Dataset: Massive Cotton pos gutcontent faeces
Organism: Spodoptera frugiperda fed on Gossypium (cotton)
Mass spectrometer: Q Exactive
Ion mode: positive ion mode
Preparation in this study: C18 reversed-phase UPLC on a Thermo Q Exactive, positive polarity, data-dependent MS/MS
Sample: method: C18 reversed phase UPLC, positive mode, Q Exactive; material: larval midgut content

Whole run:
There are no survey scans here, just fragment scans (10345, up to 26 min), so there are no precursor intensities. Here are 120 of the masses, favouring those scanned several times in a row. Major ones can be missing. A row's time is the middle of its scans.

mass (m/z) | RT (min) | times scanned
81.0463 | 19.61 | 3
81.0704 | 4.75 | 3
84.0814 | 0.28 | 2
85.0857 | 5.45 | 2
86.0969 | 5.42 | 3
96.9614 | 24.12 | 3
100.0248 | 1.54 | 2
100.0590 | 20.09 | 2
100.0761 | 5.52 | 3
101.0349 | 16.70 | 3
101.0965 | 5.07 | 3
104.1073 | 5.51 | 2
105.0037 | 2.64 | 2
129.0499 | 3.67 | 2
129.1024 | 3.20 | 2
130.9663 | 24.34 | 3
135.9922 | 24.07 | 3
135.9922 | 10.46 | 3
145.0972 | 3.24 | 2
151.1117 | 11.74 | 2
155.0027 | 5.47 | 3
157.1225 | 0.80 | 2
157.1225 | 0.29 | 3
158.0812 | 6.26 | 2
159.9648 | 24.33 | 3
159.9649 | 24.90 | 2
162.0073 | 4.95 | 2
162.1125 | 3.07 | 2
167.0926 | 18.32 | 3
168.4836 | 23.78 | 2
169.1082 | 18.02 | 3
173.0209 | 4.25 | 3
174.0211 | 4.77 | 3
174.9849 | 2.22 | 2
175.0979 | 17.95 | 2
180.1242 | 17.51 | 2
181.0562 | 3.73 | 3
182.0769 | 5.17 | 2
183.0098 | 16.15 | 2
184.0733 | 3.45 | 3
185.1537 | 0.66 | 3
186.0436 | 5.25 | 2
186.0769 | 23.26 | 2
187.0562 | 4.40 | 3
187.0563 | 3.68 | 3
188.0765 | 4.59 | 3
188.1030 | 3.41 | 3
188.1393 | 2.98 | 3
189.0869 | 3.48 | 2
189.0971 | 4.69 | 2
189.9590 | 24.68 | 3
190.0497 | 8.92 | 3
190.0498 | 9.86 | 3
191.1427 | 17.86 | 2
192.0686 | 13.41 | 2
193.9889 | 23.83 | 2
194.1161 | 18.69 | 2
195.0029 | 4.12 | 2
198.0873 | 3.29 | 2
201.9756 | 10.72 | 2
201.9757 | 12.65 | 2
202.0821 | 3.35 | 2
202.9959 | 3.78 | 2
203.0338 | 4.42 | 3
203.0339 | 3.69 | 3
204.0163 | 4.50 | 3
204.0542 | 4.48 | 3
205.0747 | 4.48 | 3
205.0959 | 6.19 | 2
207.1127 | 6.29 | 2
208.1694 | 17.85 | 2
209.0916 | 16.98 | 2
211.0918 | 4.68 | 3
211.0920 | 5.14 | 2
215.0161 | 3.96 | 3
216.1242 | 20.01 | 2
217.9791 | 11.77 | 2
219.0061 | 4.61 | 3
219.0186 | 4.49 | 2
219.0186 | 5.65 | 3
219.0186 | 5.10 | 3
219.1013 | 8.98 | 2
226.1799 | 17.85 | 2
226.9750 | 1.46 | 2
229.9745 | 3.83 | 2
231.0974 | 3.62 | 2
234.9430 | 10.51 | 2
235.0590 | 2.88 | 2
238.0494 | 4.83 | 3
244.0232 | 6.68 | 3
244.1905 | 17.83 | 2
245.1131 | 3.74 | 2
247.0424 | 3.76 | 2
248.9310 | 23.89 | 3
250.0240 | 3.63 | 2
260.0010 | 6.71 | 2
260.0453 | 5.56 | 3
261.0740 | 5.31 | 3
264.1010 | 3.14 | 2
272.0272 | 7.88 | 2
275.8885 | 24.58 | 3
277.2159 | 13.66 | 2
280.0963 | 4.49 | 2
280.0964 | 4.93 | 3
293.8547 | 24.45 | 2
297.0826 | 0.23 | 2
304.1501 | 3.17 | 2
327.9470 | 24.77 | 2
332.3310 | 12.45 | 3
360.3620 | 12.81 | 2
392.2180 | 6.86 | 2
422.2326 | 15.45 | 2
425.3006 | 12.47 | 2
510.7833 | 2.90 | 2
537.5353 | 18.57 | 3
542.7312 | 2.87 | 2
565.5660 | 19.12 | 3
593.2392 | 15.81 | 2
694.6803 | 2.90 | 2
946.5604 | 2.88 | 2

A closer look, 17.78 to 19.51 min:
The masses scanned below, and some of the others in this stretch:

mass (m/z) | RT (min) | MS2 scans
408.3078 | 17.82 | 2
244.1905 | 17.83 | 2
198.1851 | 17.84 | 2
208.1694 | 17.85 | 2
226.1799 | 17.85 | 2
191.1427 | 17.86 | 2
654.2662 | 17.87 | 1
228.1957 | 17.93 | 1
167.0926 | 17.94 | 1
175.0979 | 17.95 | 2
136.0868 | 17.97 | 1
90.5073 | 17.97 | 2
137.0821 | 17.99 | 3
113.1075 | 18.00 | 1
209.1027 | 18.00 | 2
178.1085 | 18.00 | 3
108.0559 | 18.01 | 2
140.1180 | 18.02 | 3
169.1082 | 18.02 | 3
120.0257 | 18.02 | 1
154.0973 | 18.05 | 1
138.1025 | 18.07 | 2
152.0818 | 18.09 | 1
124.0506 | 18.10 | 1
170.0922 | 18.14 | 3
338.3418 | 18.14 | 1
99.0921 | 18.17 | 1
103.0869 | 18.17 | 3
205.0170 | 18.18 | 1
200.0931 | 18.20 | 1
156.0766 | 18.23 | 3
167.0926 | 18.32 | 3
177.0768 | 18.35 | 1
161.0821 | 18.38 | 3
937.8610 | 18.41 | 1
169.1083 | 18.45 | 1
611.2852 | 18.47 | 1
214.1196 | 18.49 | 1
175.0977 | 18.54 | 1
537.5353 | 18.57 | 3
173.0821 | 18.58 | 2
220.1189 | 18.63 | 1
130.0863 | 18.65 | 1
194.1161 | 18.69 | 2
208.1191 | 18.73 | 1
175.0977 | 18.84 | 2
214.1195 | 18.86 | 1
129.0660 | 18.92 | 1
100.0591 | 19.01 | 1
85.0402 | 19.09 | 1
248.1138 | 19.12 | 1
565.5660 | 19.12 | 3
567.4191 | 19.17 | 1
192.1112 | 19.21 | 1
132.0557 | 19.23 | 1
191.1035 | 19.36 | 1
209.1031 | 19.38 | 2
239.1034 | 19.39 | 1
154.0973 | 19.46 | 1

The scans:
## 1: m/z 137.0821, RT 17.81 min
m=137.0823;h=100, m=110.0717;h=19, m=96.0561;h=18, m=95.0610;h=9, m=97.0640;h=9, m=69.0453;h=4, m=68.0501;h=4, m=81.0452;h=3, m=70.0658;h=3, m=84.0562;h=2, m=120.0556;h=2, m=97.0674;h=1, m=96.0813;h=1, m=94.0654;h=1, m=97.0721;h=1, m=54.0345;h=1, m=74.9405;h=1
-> The ion is C6H9N4+. (p = 1.00).
Peak assignments: 54.0345 = C3H4N+ loss of C3H5N3 | 68.0501 = C4H6N+ loss of C2H3N3 | 69.0453 = C3H5N2+ loss of C3H4N2 | 70.0658 = C4H8N+ loss of C2HN3 | 81.0452 = C4H5N2+ loss of C2H4N2 | 84.0562 = C3H6N3+ loss of C3H3N | 95.0610 = C5H7N2+ loss of CH2N2 | 96.0561 = C4H6N3+ loss of C2H3N | 110.0717 = C5H8N3+ loss of HCN | 120.0556 = C6H6N3+ loss of NH3 | 137.0823 = C6H9N4+ (precursor)

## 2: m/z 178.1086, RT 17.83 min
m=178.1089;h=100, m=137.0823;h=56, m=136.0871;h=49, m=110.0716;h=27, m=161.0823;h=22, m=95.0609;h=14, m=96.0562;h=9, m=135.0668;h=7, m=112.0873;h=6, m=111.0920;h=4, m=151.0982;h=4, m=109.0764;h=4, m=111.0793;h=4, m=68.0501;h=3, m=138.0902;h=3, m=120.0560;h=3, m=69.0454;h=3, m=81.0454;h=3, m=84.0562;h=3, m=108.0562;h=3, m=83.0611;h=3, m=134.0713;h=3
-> The ion is C8H12N5+. (p = 1.00).
Peak assignments: 68.0501 = C4H6N+ | 69.0454 = C3H5N2+ | 81.0454 = C4H5N2+ loss of C4H7N3 | 83.0611 = C4H7N2+ loss of C4H5N3 | 84.0562 = C3H6N3+ loss of C5H6N2 | 95.0609 = C5H7N2+ loss of C3H5N3 | 96.0562 = C4H6N3+ loss of C4H6N2 | 108.0562 = C5H6N3+ loss of C3H6N2 | 109.0764 = C6H9N2+ loss of C2H3N3 | 110.0716 = C5H8N3+ loss of C3H4N2 | 111.0920 = C6H11N2+ loss of C2HN3 | 112.0873 = C5H10N3+ loss of C3H2N2 | 120.0560 = C6H6N3+ loss of C2H6N2 | 134.0713 = C7H8N3+ loss of CH4N2 | 135.0668 = C6H7N4+ loss of C2H5N | 136.0871 = C7H10N3+ loss of CH2N2 | 137.0823 = C6H9N4+ loss of C2H3N | 151.0982 = C7H11N4+ loss of HCN | 161.0823 = C8H9N4+ loss of NH3 | 178.1089 = C8H12N5+ (precursor)

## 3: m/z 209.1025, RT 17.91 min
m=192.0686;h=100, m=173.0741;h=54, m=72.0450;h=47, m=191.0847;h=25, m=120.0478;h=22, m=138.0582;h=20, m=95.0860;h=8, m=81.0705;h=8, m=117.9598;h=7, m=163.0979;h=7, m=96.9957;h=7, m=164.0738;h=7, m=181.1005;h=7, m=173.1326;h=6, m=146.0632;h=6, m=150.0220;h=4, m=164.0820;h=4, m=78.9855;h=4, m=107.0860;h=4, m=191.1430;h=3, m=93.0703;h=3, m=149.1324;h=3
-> Small ions: 72.0450 C3H6NO+.

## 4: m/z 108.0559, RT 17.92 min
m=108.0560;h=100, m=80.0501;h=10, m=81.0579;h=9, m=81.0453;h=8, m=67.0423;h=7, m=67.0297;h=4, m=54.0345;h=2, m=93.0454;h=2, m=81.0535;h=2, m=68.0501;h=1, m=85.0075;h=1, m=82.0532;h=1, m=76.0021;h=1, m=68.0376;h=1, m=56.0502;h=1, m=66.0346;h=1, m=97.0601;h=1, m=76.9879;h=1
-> The ion is C5H6N3+.

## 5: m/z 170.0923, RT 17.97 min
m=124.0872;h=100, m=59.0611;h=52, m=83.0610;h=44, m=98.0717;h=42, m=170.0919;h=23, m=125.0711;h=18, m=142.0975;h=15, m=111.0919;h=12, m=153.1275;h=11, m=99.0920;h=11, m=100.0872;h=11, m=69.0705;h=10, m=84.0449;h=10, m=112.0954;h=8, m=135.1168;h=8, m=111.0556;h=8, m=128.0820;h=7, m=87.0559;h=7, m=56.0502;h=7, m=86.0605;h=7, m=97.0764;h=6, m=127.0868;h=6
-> The ion is C7H12N3O2+. (p = 1.00).
Peak assignments: 56.0502 = C3H6N+ | 59.0611 = C2H7N2+ | 69.0705 = C5H9+ | 83.0610 = C4H7N2+ loss of C3H5NO2 | 84.0449 = C4H6NO+ loss of C3H6N2O | 86.0605 = C4H8NO+ loss of C3H4N2O | 87.0559 = C3H7N2O+ loss of C4H5NO | 97.0764 = C5H9N2+ loss of C2H3NO2 | 98.0717 = C4H8N3+ loss of C3H4O2 | 99.0920 = C5H11N2+ loss of C2HNO2 | 100.0872 = C4H10N3+ loss of C3H2O2 | 111.0556 = C5H7N2O+ loss of C2H5NO | 111.0919 = C6H11N2+ loss of CHNO2 | 124.0872 = C6H10N3+ loss of CH2O2 | 125.0711 = C6H9N2O+ loss of CH3NO | 127.0868 = C6H11N2O+ loss of HNCO | 128.0820 = C5H10N3O+ loss of C2H2O | 142.0975 = C6H12N3O+ loss of CO | 170.0919 = C7H12N3O2+ (precursor)

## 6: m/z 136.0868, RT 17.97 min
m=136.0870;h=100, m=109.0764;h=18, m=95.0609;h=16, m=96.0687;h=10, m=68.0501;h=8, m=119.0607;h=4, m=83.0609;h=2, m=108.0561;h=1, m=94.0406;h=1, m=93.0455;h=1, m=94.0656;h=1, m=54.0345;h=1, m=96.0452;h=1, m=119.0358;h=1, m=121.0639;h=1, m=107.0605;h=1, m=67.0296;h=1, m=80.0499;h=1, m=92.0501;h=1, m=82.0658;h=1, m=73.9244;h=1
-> The ion is C7H10N3+. (p = 1.00).
Peak assignments: 54.0345 = C3H4N+ loss of C4H6N2 | 68.0501 = C4H6N+ loss of C3H4N2 | 83.0609 = C4H7N2+ loss of C3H3N | 93.0455 = C5H5N2+ loss of C2H5N | 94.0406 = C4H4N3+ loss of C3H6 | 94.0656 = C6H8N+ loss of CH2N2 | 95.0609 = C5H7N2+ loss of C2H3N | 108.0561 = C5H6N3+ loss of C2H4 | 109.0764 = C6H9N2+ loss of HCN | 119.0607 = C7H7N2+ loss of NH3 | 136.0870 = C7H10N3+ (precursor)

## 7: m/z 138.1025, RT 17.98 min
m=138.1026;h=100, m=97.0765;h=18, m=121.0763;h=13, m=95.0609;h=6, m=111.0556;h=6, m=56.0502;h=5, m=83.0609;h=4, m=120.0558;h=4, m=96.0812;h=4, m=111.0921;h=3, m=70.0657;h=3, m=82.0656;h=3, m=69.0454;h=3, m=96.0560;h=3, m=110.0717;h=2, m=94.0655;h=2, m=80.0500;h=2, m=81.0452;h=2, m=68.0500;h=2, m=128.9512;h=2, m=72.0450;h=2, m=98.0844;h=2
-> The ion is C7H12N3+. (p = 1.00).
Peak assignments: 56.0502 = C3H6N+ loss of C4H6N2 | 68.0500 = C4H6N+ loss of C3H6N2 | 69.0454 = C3H5N2+ loss of C4H7N | 70.0657 = C4H8N+ loss of C3H4N2 | 80.0500 = C5H6N+ loss of C2H6N2 | 81.0452 = C4H5N2+ loss of C3H7N | 82.0656 = C5H8N+ loss of C2H4N2 | 83.0609 = C4H7N2+ loss of C3H5N | 94.0655 = C6H8N+ loss of CH4N2 | 95.0609 = C5H7N2+ loss of C2H5N | 96.0560 = C4H6N3+ loss of C3H6 | 96.0812 = C6H10N+ loss of CH2N2 | 97.0765 = C5H9N2+ loss of C2H3N | 110.0717 = C5H8N3+ loss of C2H4 | 111.0921 = C6H11N2+ loss of HCN | 121.0763 = C7H9N2+ loss of NH3 | 138.1026 = C7H12N3+ (precursor)

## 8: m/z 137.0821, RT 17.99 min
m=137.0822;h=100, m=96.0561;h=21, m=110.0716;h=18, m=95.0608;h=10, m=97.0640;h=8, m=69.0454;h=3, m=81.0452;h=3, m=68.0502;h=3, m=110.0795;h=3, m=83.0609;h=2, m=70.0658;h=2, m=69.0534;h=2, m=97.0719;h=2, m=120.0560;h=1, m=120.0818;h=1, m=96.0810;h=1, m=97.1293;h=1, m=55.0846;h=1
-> The ion is C6H9N4+. (p = 1.00).
Peak assignments: 68.0502 = C4H6N+ loss of C2H3N3 | 69.0454 = C3H5N2+ loss of C3H4N2 | 70.0658 = C4H8N+ loss of C2HN3 | 81.0452 = C4H5N2+ loss of C2H4N2 | 83.0609 = C4H7N2+ loss of C2H2N2 | 95.0608 = C5H7N2+ loss of CH2N2 | 96.0561 = C4H6N3+ loss of C2H3N | 110.0716 = C5H8N3+ loss of HCN | 120.0560 = C6H6N3+ loss of NH3 | 137.0822 = C6H9N4+ (precursor)

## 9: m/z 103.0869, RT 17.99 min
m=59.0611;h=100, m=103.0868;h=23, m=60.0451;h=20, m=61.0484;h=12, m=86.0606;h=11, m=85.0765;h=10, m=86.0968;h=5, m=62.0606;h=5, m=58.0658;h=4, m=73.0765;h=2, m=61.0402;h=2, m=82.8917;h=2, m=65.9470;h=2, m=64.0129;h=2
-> Likely formula C4H10N2O ([M+H]+, ion C4H11N2O+). (p = 0.90).
Possible structures for C4H10N2O [M+H]+ (probability): 2,5-dimethyl-1,3,4-oxadiazolidine, CC1NNC(C)O1, p=9% | 3,5-dimethyl-1,2,4-oxadiazolidine, CC1NOC(C)N1, p=3% | something else, p=88%
Peak assignments: 58.0658 = C3H8N+ loss of CH3NO | 59.0611 = C2H7N2+ loss of C2H4O | 60.0451 = C2H6NO+ loss of C2H5N | 62.0606 = C2H8NO+ loss of C2H3N | 85.0765 = C4H9N2+ loss of H2O | 86.0606 = C4H8NO+ loss of NH3 | 103.0868 = C4H11N2O+ (precursor)

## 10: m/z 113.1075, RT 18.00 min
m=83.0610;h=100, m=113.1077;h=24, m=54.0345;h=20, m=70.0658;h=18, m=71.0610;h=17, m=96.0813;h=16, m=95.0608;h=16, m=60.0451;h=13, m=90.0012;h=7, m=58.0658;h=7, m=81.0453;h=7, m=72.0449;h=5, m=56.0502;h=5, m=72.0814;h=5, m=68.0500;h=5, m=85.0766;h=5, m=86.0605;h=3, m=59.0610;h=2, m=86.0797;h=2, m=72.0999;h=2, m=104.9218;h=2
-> Likely formula C6H12N2 ([M+H]+, ion C6H13N2+). (p = 0.96).
Peak assignments: 54.0345 = C3H4N+ loss of C3H9N | 56.0502 = C3H6N+ loss of C3H7N | 58.0658 = C3H8N+ loss of C3H5N | 68.0500 = C4H6N+ loss of C2H7N | 70.0658 = C4H8N+ loss of C2H5N | 71.0610 = C3H7N2+ loss of C3H6 | 72.0814 = C4H10N+ loss of C2H3N | 83.0610 = C4H7N2+ loss of C2H6 | 85.0766 = C4H9N2+ loss of C2H4 | 96.0813 = C6H10N+ loss of NH3 | 113.1077 = C6H13N2+ (precursor)

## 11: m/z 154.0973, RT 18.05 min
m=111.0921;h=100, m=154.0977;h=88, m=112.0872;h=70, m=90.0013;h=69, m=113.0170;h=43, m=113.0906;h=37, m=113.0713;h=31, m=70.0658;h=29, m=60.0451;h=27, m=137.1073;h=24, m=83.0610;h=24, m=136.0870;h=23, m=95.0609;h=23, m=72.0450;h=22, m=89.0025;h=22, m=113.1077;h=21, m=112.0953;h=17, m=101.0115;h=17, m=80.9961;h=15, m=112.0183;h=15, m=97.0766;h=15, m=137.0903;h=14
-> The ion is C7H12N3O+. (p = 1.00).
Peak assignments: 60.0451 = C2H6NO+ loss of C5H6N2 | 70.0658 = C4H8N+ loss of C3H4N2O | 72.0450 = C3H6NO+ loss of C4H6N2 | 83.0610 = C4H7N2+ loss of C3H5NO | 95.0609 = C5H7N2+ loss of C2H5NO | 97.0766 = C5H9N2+ loss of C2H3NO | 111.0921 = C6H11N2+ loss of HNCO | 112.0872 = C5H10N3+ loss of C2H2O | 113.0713 = C5H9N2O+ loss of C2H3N | 136.0870 = C7H10N3+ loss of H2O | 154.0977 = C7H12N3O+ (precursor)

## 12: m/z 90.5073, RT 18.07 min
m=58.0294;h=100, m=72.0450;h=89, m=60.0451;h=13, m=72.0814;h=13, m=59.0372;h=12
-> Unknown.

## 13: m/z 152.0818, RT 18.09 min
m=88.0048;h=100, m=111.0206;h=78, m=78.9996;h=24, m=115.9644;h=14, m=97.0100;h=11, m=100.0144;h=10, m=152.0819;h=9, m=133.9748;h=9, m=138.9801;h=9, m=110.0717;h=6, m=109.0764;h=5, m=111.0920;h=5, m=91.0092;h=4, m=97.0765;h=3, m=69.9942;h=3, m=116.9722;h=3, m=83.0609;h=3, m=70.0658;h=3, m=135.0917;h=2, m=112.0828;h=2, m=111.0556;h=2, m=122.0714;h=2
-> The ion is C7H10N3O+. This ion alone may not settle the call. Some main peaks are unassigned, so the spectrum may be mixed.

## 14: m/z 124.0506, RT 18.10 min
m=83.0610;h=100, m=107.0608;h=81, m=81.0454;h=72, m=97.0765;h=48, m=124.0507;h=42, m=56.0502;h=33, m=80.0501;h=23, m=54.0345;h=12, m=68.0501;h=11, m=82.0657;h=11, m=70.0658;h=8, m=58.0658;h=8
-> Likely formula C5H5N3O ([M+H]+, ion C5H6N3O+).

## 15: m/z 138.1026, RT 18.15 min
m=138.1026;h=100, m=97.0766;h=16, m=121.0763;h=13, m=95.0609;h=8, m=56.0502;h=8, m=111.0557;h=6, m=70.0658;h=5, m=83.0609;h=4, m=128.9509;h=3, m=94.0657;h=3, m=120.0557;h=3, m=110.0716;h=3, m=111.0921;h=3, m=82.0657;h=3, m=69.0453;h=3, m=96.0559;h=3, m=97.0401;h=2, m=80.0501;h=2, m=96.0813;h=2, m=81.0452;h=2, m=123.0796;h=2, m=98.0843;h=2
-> The ion is C7H12N3+. (p = 1.00).
Peak assignments: 56.0502 = C3H6N+ loss of C4H6N2 | 69.0453 = C3H5N2+ loss of C4H7N | 70.0658 = C4H8N+ loss of C3H4N2 | 80.0501 = C5H6N+ loss of C2H6N2 | 81.0452 = C4H5N2+ loss of C3H7N | 82.0657 = C5H8N+ loss of C2H4N2 | 83.0609 = C4H7N2+ loss of C3H5N | 94.0657 = C6H8N+ loss of CH4N2 | 95.0609 = C5H7N2+ loss of C2H5N | 96.0559 = C4H6N3+ loss of C3H6 | 96.0813 = C6H10N+ loss of CH2N2 | 97.0766 = C5H9N2+ loss of C2H3N | 110.0716 = C5H8N3+ loss of C2H4 | 111.0921 = C6H11N2+ loss of HCN | 121.0763 = C7H9N2+ loss of NH3 | 138.1026 = C7H12N3+ (precursor)

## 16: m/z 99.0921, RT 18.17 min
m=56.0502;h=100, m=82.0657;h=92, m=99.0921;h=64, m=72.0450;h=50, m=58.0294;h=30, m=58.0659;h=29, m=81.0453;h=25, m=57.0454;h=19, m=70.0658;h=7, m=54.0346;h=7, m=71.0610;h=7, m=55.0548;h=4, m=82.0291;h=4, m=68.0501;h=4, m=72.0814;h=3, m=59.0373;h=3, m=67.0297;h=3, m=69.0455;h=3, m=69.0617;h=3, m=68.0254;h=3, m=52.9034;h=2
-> The ion is C5H11N2+. (p = 0.99).
Peak assignments: 54.0346 = C3H4N+ loss of C2H7N | 56.0502 = C3H6N+ loss of C2H5N | 57.0454 = C2H5N2+ loss of C3H6 | 58.0659 = C3H8N+ loss of C2H3N | 70.0658 = C4H8N+ loss of CH3N | 71.0610 = C3H7N2+ loss of C2H4 | 82.0657 = C5H8N+ loss of NH3 | 99.0921 = C5H11N2+ (precursor)

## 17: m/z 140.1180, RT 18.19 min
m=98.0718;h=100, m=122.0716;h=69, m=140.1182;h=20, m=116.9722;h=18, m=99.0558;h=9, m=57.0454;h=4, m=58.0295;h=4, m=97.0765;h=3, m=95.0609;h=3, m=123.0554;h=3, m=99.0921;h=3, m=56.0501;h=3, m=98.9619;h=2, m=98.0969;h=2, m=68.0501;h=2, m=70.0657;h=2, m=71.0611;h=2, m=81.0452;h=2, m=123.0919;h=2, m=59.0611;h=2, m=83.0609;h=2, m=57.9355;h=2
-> The ion is C7H14N3+. (p = 1.00).
Peak assignments: 98.0718 = C4H8N3+ loss of C3H6 | 140.1182 = C7H14N3+ (precursor)

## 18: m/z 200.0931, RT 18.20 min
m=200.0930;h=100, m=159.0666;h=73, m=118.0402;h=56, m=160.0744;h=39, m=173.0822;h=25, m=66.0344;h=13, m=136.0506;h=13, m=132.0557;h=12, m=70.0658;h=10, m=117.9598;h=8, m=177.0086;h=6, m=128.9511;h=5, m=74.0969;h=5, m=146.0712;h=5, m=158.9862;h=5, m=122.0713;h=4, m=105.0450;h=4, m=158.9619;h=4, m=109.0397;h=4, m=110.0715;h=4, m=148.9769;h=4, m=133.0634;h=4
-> The ion is C10H10N5+. (p = 0.99).
Peak assignments: 66.0344 = C4H4N+ | 105.0450 = C6H5N2+ loss of C4H5N3 | 118.0402 = C6H4N3+ loss of C4H6N2 | 122.0713 = C6H8N3+ loss of C4H2N2 | 132.0557 = C7H6N3+ loss of C3H4N2 | 146.0712 = C8H8N3+ loss of C2H2N2 | 159.0666 = C8H7N4+ loss of C2H3N | 160.0744 = C8H8N4+• | 173.0822 = C9H9N4+ loss of HCN | 200.0930 = C10H10N5+ (precursor)

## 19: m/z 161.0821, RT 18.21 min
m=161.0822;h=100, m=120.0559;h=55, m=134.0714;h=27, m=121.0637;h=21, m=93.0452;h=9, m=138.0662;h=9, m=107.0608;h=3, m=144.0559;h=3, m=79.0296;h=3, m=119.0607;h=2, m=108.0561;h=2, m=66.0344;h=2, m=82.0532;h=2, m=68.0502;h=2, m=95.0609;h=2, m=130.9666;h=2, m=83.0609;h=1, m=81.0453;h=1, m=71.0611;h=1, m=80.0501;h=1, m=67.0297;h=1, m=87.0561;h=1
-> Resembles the [M+H-H2O]+ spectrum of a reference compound (CCc1noc(C2CN=CNC2)n1, m/z 163.0978); the precursor differs by -H2. Ion formula C8H9N4+. The link is tentative.
Peak assignments: 79.0296 = C4H3N2+ loss of C4H6N2 | 81.0453 = C4H5N2+ loss of C4H4N2 | 93.0452 = C5H5N2+ loss of C3H4N2 | 95.0609 = C5H7N2+ loss of C3H2N2 | 119.0607 = C7H7N2+ loss of CH2N2 | 120.0559 = C6H6N3+ loss of C2H3N | 121.0637 = C6H7N3+• | 134.0714 = C7H8N3+ loss of HCN | 161.0822 = C8H9N4+ (precursor)

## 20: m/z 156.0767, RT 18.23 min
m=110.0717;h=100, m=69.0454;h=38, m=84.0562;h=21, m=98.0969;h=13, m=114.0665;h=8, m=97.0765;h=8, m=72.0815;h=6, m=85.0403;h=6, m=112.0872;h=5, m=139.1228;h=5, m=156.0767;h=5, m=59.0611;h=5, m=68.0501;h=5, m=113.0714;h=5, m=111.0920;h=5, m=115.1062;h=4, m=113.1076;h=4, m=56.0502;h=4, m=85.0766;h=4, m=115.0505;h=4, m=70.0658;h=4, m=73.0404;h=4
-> Likely formula C6H9N3O2 ([M+H]+, ion C6H10N3O2+). (p = 0.86).
Possible structures for C6H9N3O2 [M+H]+ (probability): histidine, NC(Cc1c[nH]cn1)C(=O)O, p=13% | 3-(1-Pyrazolyl)-alanine, NC(Cn1cccn1)C(=O)O, p=7% | 2-(pyrazol-1-ylamino)propanoic acid, CC(Nn1cccn1)C(=O)O, p=7% | something else, p=73%
Peak assignments: 56.0502 = C3H6N+ | 59.0611 = C2H7N2+ loss of C4H3NO2 | 68.0501 = C4H6N+ loss of C2H4N2O2 | 69.0454 = C3H5N2+ loss of C3H5NO2 | 72.0815 = C4H10N+ loss of C2N2O2 | 84.0562 = C3H6N3+ loss of C3H4O2 | 85.0403 = C3H5N2O+ loss of C3H5NO | 85.0766 = C4H9N2+ loss of C2HNO2 | 97.0765 = C5H9N2+ loss of CHNO2 | 110.0717 = C5H8N3+ loss of CH2O2 | 112.0872 = C5H10N3+ loss of CO2 | 113.0714 = C5H9N2O+ loss of HNCO | 114.0665 = C4H8N3O+ loss of C2H2O | 156.0767 = C6H10N3O2+ (precursor)

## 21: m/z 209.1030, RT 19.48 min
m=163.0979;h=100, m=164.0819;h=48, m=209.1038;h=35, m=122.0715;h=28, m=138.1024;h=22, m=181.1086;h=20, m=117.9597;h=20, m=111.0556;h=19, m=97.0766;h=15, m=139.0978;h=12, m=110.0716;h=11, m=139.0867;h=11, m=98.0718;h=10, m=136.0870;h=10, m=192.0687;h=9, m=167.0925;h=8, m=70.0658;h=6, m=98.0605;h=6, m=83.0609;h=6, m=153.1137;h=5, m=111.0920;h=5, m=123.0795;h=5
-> Likely formula C9H12N4O2 ([M+H]+, ion C9H13N4O2+). (p = 0.75).
Peak assignments: 70.0658 = C4H8N+ | 83.0609 = C4H7N2+ | 97.0766 = C5H9N2+ | 98.0605 = C5H8NO+ | 98.0718 = C4H8N3+ | 110.0716 = C5H8N3+ loss of C4H5NO2 | 111.0556 = C5H7N2O+ loss of C4H6N2O | 111.0920 = C6H11N2+ loss of C3H2N2O2 | 122.0715 = C6H8N3+ loss of C3H5NO2 | 136.0870 = C7H10N3+ loss of C2H3NO2 | 138.1024 = C7H12N3+ loss of C2HNO2 | 139.0867 = C7H11N2O+ loss of C2H2N2O | 139.0978 = C6H11N4+ loss of C3H2O2 | 153.1137 = C7H13N4+ loss of C2O2 | 163.0979 = C8H11N4+ loss of CH2O2 | 164.0819 = C8H10N3O+ loss of CH3NO | 167.0925 = C7H11N4O+ loss of C2H2O | 181.1086 = C8H13N4O+ loss of CO | 209.1038 = C9H13N4O2+ (precursor)

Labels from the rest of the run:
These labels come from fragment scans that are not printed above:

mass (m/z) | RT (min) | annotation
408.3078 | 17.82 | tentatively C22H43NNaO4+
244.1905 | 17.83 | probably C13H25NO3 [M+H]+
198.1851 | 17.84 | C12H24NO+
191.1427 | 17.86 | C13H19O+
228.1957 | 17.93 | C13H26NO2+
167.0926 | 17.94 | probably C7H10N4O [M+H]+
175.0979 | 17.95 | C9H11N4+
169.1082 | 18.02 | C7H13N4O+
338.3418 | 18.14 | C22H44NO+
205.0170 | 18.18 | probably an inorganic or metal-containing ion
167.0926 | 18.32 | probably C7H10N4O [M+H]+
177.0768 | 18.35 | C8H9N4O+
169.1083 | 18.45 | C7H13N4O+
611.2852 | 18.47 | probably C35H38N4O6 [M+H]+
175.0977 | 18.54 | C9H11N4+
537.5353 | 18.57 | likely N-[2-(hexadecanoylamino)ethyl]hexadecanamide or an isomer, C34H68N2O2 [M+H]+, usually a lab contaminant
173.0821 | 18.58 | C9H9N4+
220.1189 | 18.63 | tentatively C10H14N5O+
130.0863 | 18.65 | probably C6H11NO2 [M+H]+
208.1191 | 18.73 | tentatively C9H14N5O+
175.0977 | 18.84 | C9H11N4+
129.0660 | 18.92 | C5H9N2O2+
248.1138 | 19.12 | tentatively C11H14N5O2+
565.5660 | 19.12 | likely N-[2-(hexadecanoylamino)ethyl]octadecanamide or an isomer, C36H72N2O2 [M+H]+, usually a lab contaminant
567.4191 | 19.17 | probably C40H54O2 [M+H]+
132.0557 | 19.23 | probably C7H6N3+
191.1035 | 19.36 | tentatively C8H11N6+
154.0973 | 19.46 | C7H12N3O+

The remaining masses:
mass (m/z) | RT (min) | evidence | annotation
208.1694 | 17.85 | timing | probably [M+H-2H2O]+ of the molecule that gives 244.1905 (C13H25NO3)
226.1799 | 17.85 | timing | probably [M+H-H2O]+ of the molecule that gives 244.1905 (C13H25NO3)
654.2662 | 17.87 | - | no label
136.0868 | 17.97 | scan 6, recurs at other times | C7H10N3+ (perhaps background, or a peak's tail)
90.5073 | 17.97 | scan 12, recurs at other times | no label (perhaps background, or a peak's tail)
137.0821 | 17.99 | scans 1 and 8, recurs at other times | C6H9N4+ (perhaps background, or a peak's tail)
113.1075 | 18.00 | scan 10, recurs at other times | probably C6H12N2 [M+H]+ (perhaps background, or a peak's tail)
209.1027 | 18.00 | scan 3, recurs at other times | no label (perhaps background, or a peak's tail)
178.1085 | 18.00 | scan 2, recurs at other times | C8H12N5+ (perhaps background, or a peak's tail)
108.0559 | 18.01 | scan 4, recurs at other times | probably C5H6N3+ (perhaps background, or a peak's tail)
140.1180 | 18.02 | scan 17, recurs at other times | C7H14N3+ (perhaps background, or a peak's tail)
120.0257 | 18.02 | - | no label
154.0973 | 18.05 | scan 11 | C7H12N3O+
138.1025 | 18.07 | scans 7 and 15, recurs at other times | C7H12N3+ (perhaps background, or a peak's tail)
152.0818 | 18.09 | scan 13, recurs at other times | probably C7H10N3O+ (the spectrum may be mixed) (perhaps background, or a peak's tail)
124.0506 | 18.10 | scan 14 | probably C5H5N3O [M+H]+
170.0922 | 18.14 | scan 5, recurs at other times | C7H12N3O2+ (perhaps background, or a peak's tail)
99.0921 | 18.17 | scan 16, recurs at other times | C5H11N2+ (perhaps background, or a peak's tail)
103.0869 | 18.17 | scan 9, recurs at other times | probably C4H10N2O [M+H]+ (perhaps background, or a peak's tail)
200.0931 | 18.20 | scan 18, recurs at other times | C10H10N5+ (perhaps background, or a peak's tail)
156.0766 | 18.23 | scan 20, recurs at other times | probably C6H9N3O2 [M+H]+ (perhaps background, or a peak's tail)
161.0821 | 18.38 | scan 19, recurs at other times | C8H9N4+ (perhaps background, or a peak's tail)
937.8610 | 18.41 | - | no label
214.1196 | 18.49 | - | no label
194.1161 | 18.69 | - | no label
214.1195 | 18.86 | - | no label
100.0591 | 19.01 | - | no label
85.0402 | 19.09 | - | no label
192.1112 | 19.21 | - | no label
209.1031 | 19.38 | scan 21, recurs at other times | probably C9H12N4O2 [M+H]+ (perhaps background, or a peak's tail)
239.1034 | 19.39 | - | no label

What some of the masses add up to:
- At 17.83 min, 3 masses probably come from one molecule, C13H25NO3: 244.1905 [M+H]+, 226.1799 [M+H-H2O]+ and 208.1694 [M+H-2H2O]+.